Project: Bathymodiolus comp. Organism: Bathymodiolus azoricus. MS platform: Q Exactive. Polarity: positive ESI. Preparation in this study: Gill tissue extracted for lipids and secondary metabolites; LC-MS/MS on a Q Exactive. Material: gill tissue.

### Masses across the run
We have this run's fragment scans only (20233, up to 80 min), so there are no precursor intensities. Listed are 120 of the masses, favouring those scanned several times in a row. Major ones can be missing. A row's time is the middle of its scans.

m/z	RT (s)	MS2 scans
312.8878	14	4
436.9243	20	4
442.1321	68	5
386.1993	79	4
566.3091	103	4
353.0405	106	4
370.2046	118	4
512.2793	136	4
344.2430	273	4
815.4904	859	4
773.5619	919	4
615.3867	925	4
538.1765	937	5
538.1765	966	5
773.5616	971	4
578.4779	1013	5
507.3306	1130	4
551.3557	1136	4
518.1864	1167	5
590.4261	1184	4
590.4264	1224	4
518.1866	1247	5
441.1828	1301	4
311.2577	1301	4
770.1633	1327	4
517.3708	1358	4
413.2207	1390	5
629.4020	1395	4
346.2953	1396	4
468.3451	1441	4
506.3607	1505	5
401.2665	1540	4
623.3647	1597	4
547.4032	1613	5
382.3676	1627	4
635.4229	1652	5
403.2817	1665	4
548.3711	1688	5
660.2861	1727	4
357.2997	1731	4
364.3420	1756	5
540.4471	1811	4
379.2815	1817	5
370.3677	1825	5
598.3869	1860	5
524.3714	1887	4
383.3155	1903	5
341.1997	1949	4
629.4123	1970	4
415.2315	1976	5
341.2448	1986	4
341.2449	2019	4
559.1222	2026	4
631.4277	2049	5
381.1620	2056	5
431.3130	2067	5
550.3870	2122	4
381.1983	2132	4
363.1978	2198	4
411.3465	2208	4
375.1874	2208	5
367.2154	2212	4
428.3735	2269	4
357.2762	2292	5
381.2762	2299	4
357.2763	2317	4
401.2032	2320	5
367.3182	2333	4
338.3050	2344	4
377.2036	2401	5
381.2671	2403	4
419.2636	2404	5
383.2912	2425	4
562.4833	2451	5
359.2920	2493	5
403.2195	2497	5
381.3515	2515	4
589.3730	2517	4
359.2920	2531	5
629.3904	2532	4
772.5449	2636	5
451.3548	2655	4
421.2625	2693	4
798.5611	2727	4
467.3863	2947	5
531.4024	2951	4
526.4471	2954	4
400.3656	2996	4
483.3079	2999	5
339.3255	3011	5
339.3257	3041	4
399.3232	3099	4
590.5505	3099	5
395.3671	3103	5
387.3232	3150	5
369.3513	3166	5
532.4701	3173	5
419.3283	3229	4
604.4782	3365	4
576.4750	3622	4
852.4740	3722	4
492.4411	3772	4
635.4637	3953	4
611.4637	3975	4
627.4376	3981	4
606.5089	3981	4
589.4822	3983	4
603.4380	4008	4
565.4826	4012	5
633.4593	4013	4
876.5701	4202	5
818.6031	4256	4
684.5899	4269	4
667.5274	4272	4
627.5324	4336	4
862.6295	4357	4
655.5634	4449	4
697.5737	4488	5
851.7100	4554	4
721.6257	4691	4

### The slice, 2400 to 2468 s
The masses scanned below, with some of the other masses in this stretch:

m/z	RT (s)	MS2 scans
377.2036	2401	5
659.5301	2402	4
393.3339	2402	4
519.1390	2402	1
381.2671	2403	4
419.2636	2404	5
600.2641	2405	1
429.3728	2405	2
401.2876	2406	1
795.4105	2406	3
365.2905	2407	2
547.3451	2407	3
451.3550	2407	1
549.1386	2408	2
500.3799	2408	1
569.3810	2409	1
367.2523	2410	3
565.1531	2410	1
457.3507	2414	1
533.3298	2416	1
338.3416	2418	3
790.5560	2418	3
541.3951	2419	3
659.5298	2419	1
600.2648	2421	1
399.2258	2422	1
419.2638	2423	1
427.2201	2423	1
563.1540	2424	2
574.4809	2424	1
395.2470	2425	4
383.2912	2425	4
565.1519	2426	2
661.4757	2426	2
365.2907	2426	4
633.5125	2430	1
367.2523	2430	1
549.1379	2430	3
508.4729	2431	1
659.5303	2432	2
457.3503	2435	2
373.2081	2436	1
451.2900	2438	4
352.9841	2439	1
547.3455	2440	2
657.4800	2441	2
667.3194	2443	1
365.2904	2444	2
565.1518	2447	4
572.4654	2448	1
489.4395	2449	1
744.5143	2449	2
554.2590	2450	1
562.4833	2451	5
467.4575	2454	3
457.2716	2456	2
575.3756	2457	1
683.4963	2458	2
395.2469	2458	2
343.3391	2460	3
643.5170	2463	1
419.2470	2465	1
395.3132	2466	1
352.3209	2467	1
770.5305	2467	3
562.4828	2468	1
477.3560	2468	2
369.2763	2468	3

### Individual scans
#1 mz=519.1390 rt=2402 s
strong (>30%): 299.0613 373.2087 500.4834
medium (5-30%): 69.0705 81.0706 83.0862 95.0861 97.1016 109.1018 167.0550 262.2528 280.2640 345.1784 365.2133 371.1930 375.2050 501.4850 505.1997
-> By mass alone: 109.1018 C8H13+, 97.1016 C7H13+, 95.0861 C7H11+, 83.0862 C6H11+, 81.0706 C6H9+, 69.0705 C5H9+.

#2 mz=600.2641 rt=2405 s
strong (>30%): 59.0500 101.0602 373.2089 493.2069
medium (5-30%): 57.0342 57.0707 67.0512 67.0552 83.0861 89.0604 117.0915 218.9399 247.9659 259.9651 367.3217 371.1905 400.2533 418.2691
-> By mass alone: 117.0915 C6H13O2+, 101.0602 C5H9O2+, 89.0604 C4H9O2+, 83.0861 C6H11+, 57.0342 C3H5O+.

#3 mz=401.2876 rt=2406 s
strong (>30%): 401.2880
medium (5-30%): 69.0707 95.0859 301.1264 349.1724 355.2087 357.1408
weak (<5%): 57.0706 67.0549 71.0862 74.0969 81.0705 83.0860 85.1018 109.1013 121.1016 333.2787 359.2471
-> By mass alone: 121.1016 C9H13+, 109.1013 C8H13+, 95.0859 C7H11+, 85.1018 C6H13+, 83.0860 C6H11+, 81.0705 C6H9+, 74.0969 C4H12N+, 71.0862 C5H11+, 69.0707 C5H9+, 67.0549 C5H7+, 57.0706 C4H9+.

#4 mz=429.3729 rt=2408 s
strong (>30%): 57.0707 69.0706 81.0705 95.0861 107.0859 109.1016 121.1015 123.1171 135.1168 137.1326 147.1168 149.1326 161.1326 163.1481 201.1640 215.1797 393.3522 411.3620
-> The ion is C29H49O2+. Estimated probability 1.00.
Annotated peaks: 57.0707 = C4H9+; 69.0706 = C5H9+; 81.0705 = C6H9+; 95.0861 = C7H11+; 107.0859 = C8H11+; 109.1016 = C8H13+; 121.1015 = C9H13+; 123.1171 = C9H15+; 135.1168 = C10H15+; 137.1326 = C10H17+; 147.1168 = C11H15+; 149.1326 = C11H17+; 161.1326 = C12H17+; 163.1481 = C12H19+; 201.1640 = C15H21+; 215.1797 = C16H23+; 393.3522 = C29H45+; 411.3620 = C29H47O+

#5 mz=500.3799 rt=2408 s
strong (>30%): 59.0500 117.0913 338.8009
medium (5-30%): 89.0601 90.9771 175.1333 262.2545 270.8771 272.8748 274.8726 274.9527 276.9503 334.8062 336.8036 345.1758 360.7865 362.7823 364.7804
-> [M+NH4]+ of C24H50O9: PPG (8), CC(O)COC(C)COC(C)COC(C)COC(C)COC(C)COC(C)COC(C)CO, or an isomer much like it. Estimated probability 0.94.
Structure candidates for C24H50O9 [M+NH4]+, most likely first: PPG (8), CC(O)COC(C)COC(C)COC(C)COC(C)COC(C)COC(C)COC(C)CO (0.35); CC(O)COC(C)COC(C)COC(C)COCC(C)OCC(C)OCC(C)OCC(C)O (0.10); something else (0.55)
Annotated peaks: 59.0500 = C3H7O+; 89.0601 = C4H9O2+; 117.0913 = C6H13O2+; 175.1333 = C9H19O3+; 262.2545 = C18H32N+

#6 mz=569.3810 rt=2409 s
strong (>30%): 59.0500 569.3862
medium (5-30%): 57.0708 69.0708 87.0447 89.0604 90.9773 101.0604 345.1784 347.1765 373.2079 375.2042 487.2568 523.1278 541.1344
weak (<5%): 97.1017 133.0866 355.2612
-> Ion formula probably C33H54NaO6+. The call may need more than this one scan.

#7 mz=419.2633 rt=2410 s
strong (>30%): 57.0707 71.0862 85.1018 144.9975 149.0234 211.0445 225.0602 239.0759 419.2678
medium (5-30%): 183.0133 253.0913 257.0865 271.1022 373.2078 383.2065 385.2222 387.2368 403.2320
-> By mass alone: 85.1018 C6H13+, 71.0862 C5H11+.

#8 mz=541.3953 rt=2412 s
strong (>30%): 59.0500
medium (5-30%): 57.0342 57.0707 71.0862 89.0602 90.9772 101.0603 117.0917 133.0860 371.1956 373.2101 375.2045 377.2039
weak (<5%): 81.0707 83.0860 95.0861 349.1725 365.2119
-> Tentatively PPG (9), CC(O)COC(C)COC(C)COC(C)COC(C)COC(C)COC(C)COC(C)COC(C)CO (C27H56O10, [M+H]+). Estimated probability 0.60.
Structure candidates for C27H56O10 [M+H]+, most likely first: PPG (9), CC(O)COC(C)COC(C)COC(C)COC(C)COC(C)COC(C)COC(C)COC(C)CO (0.60); something else (0.40)
Annotated peaks: 57.0342 = C3H5O+; 57.0707 = C4H9+; 59.0500 = C3H7O+; 71.0862 = C5H11+; 89.0602 = C4H9O2+; 101.0603 = C5H9O2+; 117.0917 = C6H13O2+; 133.0860 = C6H13O3+

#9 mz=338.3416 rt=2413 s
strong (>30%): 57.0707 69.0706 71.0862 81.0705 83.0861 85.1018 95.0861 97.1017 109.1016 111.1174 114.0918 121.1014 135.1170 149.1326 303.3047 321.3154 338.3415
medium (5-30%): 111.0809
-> The ion is C22H44NO+. Estimated probability 1.00.
Annotated peaks: 57.0707 = C4H9+; 69.0706 = C5H9+; 71.0862 = C5H11+; 81.0705 = C6H9+; 83.0861 = C6H11+; 85.1018 = C6H13+; 95.0861 = C7H11+; 97.1017 = C7H13+; 109.1016 = C8H13+; 111.0809 = C7H11O+; 111.1174 = C8H15+; 114.0918 = C6H12NO+; 121.1014 = C9H13+; 135.1170 = C10H15+; 149.1326 = C11H17+; 303.3047 = C22H39+; 321.3154 = C22H41O+; 338.3415 = C22H44NO+ precursor

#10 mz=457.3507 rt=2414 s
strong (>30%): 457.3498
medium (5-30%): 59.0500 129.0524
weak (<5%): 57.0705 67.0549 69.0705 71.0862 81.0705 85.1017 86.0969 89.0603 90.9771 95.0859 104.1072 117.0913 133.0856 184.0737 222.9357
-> By mass alone: 117.0913 C6H13O2+, 104.1072 C5H14NO+, 95.0859 C7H11+, 89.0603 C4H9O2+, 86.0969 C5H12N+, 85.1017 C6H13+, 81.0705 C6H9+, 71.0862 C5H11+, 69.0705 C5H9+, 67.0549 C5H7+, 57.0705 C4H9+.

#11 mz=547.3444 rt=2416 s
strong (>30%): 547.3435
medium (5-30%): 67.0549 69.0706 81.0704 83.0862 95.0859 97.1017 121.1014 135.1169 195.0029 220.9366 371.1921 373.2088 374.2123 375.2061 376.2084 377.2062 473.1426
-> By mass alone: 135.1169 C10H15+, 121.1014 C9H13+, 97.1017 C7H13+, 95.0859 C7H11+, 83.0862 C6H11+, 81.0704 C6H9+, 69.0706 C5H9+, 67.0549 C5H7+.

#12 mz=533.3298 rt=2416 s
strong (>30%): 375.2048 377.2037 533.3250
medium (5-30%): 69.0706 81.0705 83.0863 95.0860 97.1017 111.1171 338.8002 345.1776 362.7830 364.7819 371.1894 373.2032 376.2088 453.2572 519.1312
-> By mass alone: 111.1171 C8H15+, 97.1017 C7H13+, 95.0860 C7H11+, 83.0863 C6H11+, 81.0705 C6H9+, 69.0706 C5H9+.

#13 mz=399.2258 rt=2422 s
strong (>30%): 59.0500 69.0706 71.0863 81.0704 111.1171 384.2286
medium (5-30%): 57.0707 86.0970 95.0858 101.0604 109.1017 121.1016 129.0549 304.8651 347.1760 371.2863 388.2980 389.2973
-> By mass alone: 129.0549 C6H9O3+, 121.1016 C9H13+, 111.1171 C8H15+, 109.1017 C8H13+, 101.0604 C5H9O2+, 95.0858 C7H11+, 86.0970 C5H12N+, 81.0704 C6H9+, 71.0863 C5H11+, 69.0706 C5H9+.

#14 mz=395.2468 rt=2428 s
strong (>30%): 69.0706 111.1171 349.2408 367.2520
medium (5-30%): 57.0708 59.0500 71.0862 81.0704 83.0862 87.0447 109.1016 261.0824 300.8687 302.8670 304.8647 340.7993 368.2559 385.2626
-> Tentative formulas, best first: C19H39O6S+ 0.63. If right, neutral C19H38O6S, [M+H]+. Assuming C19H39O6S+: assigned ions: 367.2520 C18H39O5S+, 349.2408 C18H37O4S+, 111.1171 C8H15+, 109.1016 C8H13+, 87.0447 C4H7O2+, 83.0862 C6H11+, 81.0704 C6H9+, 71.0862 C5H11+, 69.0706 C5H9+, 59.0500 C3H7O+, 57.0708 C4H9+. Losses from the precursor: CO to 367.2520.

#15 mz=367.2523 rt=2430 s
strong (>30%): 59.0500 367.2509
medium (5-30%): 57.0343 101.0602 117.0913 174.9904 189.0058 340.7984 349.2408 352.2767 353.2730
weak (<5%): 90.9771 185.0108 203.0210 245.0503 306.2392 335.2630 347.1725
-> By mass alone: 117.0913 C6H13O2+, 101.0602 C5H9O2+.

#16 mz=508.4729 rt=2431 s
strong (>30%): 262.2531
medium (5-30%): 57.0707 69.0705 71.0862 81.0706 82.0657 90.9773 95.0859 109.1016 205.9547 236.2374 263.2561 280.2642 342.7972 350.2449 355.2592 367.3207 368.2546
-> Probably Cer 32:2;O2, C32H61NO3, as [M+H]+. Estimated probability 0.75.
Annotated peaks: 57.0707 = C4H9+; 69.0705 = C5H9+; 71.0862 = C5H11+; 81.0706 = C6H9+; 82.0657 = C5H8N+; 95.0859 = C7H11+; 109.1016 = C8H13+; 236.2374 = C16H30N+; 262.2531 = C18H32N+; 280.2642 = C18H34NO+; 367.3207 = C23H43O3+

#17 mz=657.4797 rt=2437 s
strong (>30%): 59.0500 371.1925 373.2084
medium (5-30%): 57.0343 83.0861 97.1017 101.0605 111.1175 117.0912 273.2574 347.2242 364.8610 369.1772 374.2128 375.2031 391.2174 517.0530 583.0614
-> Likely PPG (11), CC(O)COC(C)COC(C)COC(C)COC(C)COC(C)COC(C)COC(C)COC(C)COC(C)COC(C)CO (C33H68O12, [M+H]+). This scan alone may not settle the call. Estimated probability 0.72.
Structure candidates for C33H68O12 [M+H]+, most likely first: PPG (11), CC(O)COC(C)COC(C)COC(C)COC(C)COC(C)COC(C)COC(C)COC(C)COC(C)COC(C)CO (0.72); something else (0.28)
Annotated peaks: 57.0343 = C3H5O+; 59.0500 = C3H7O+; 83.0861 = C6H11+; 97.1017 = C7H13+; 101.0605 = C5H9O2+; 111.1175 = C8H15+; 117.0912 = C6H13O2+; 273.2574 = C20H33+; 371.1925 = C15H31O10+; 373.2084 = C15H33O10+

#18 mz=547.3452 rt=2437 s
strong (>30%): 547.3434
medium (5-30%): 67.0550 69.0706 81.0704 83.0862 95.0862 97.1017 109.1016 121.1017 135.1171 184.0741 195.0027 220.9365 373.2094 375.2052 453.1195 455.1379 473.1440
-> By mass alone: 135.1171 C10H15+, 121.1017 C9H13+, 109.1016 C8H13+, 97.1017 C7H13+, 95.0862 C7H11+, 83.0862 C6H11+, 81.0704 C6H9+, 69.0706 C5H9+, 67.0550 C5H7+.

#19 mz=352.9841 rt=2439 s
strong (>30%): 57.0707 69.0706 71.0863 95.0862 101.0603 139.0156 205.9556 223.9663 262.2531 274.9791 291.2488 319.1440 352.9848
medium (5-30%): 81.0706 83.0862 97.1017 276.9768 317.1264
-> By mass alone: 101.0603 C5H9O2+, 97.1017 C7H13+, 95.0862 C7H11+, 83.0862 C6H11+, 81.0706 C6H9+, 71.0863 C5H11+, 69.0706 C5H9+.

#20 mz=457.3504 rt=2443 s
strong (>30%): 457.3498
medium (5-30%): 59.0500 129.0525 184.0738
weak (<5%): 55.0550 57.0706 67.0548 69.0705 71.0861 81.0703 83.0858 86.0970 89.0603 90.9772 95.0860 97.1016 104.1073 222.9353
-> By mass alone: 104.1073 C5H14NO+, 97.1016 C7H13+, 95.0860 C7H11+, 89.0603 C4H9O2+, 86.0970 C5H12N+, 83.0858 C6H11+, 81.0703 C6H9+, 71.0861 C5H11+, 69.0705 C5H9+, 67.0548 C5H7+, 55.0550 C4H7+.

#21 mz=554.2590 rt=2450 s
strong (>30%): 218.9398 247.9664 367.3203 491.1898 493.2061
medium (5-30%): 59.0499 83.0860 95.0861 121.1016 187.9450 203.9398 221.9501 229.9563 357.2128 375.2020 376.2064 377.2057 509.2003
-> By mass alone: 121.1016 C9H13+, 95.0861 C7H11+, 83.0860 C6H11+.

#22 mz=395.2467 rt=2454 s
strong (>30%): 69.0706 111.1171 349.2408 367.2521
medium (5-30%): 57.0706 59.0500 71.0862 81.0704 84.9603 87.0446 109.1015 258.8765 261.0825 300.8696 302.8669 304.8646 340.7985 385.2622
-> Tentative formulas, best first: C19H39O6S+ 0.55. If right, neutral C19H38O6S, [M+H]+. Assuming C19H39O6S+: fragment formulas: 367.2521 C18H39O5S+, 349.2408 C18H37O4S+, 111.1171 C8H15+, 109.1015 C8H13+, 87.0446 C4H7O2+, 81.0704 C6H9+, 71.0862 C5H11+, 69.0706 C5H9+, 59.0500 C3H7O+, 57.0706 C4H9+. Losses from the precursor: CO to 367.2521.

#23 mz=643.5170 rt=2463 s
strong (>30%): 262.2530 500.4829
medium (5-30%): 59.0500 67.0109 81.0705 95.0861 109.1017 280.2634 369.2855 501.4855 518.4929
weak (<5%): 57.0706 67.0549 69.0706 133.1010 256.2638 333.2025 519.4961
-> [M+H]+ of C36H71N2O5P; a weak lead is CCCCCCCCCC=CCCC=CC(O)C(COP(=O)(O)CCN)NC(=O)CCCCCCCCCCCCCCC or something close to it. Estimated probability 0.52.
Structure candidates for C36H71N2O5P [M+H]+, most likely first: CCCCCCCCCC=CCCC=CC(O)C(COP(=O)(O)CCN)NC(=O)CCCCCCCCCCCCCCC (0.38); something else (0.62)
Annotated peaks: 59.0500 = C3H7O+; 67.0549 = C5H7+; 69.0706 = C5H9+; 81.0705 = C6H9+; 95.0861 = C7H11+; 109.1017 = C8H13+; 262.2530 = C18H32N+; 280.2634 = C18H34NO+; 500.4829 = C34H62NO+; 518.4929 = C34H64NO2+

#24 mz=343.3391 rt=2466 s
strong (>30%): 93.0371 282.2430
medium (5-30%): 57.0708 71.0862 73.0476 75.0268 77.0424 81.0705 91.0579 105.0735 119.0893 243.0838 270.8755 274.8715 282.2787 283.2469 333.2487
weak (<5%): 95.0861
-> By mass alone: 81.0705 C6H9+, 71.0862 C5H11+.

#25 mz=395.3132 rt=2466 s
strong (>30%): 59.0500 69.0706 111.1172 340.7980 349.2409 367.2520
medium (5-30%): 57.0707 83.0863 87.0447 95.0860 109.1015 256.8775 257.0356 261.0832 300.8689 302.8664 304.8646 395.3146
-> By mass alone: 111.1172 C8H15+, 109.1015 C8H13+, 95.0860 C7H11+, 87.0447 C4H7O2+, 83.0863 C6H11+, 69.0706 C5H9+.

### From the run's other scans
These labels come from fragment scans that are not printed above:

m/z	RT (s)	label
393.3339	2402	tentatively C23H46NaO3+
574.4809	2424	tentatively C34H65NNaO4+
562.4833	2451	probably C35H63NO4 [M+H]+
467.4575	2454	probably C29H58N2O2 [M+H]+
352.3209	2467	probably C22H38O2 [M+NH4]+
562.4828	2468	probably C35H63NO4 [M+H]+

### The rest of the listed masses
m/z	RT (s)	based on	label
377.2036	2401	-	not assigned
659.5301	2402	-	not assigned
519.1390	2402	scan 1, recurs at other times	not assigned (perhaps background, or a peak's tail)
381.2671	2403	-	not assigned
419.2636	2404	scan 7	not assigned
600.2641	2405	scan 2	not assigned
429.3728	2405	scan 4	C29H49O2+
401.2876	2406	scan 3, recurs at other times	not assigned (perhaps background, or a peak's tail)
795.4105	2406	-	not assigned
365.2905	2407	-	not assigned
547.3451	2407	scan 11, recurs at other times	not assigned (perhaps background, or a peak's tail)
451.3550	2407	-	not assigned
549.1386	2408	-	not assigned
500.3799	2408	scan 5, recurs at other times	PPG (8) or an isomer, C24H50O9 [M+NH4]+, usually a lab contaminant (perhaps background, or a peak's tail)
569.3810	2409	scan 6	tentatively C33H54NaO6+
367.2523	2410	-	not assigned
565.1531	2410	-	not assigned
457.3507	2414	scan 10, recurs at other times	not assigned (perhaps background, or a peak's tail)
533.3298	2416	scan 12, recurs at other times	not assigned (perhaps background, or a peak's tail)
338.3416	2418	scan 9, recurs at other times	C22H44NO+ (perhaps background, or a peak's tail)
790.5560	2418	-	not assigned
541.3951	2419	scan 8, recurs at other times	tentatively PPG (9), C27H56O10 [M+H]+, usually a lab contaminant (perhaps background, or a peak's tail)
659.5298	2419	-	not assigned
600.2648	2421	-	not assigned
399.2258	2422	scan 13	not assigned
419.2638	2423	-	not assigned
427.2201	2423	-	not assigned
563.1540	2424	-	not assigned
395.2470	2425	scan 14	not assigned
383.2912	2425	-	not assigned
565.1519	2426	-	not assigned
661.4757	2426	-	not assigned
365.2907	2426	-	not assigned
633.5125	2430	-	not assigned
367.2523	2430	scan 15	not assigned
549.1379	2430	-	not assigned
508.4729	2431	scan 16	likely Cer 32:2;O2, C32H61NO3 [M+H]+
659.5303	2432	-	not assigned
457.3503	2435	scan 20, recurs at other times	not assigned (perhaps background, or a peak's tail)
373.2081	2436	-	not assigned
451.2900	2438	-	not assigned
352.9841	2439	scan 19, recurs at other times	not assigned (perhaps background, or a peak's tail)
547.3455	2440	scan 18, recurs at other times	not assigned (perhaps background, or a peak's tail)
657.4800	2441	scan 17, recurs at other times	likely PPG (11), C33H68O12 [M+H]+, usually a lab contaminant (perhaps background, or a peak's tail)
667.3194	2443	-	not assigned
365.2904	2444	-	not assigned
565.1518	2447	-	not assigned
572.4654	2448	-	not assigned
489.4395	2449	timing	probably [M+Na]+ of the molecule that gives 467.4575 (C29H58N2O2)
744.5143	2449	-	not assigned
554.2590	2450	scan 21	not assigned
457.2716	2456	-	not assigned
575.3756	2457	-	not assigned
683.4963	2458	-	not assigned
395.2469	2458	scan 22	not assigned
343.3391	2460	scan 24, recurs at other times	not assigned (perhaps background, or a peak's tail)
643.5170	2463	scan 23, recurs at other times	tentatively CCCCCCCCCC=CCCC=CC(O)C(COP(=O)(O)CCN)NC(=O)CCCCCCCCCCCCCCC or an isomer, C36H71N2O5P [M+H]+ (perhaps background, or a peak's tail)
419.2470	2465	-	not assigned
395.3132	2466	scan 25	not assigned
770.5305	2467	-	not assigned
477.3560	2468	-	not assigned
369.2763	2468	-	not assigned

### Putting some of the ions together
- At 2454 s, 2 masses probably come from one molecule, C29H58N2O2: 467.4575 [M+H]+ and 489.4395 [M+Na]+.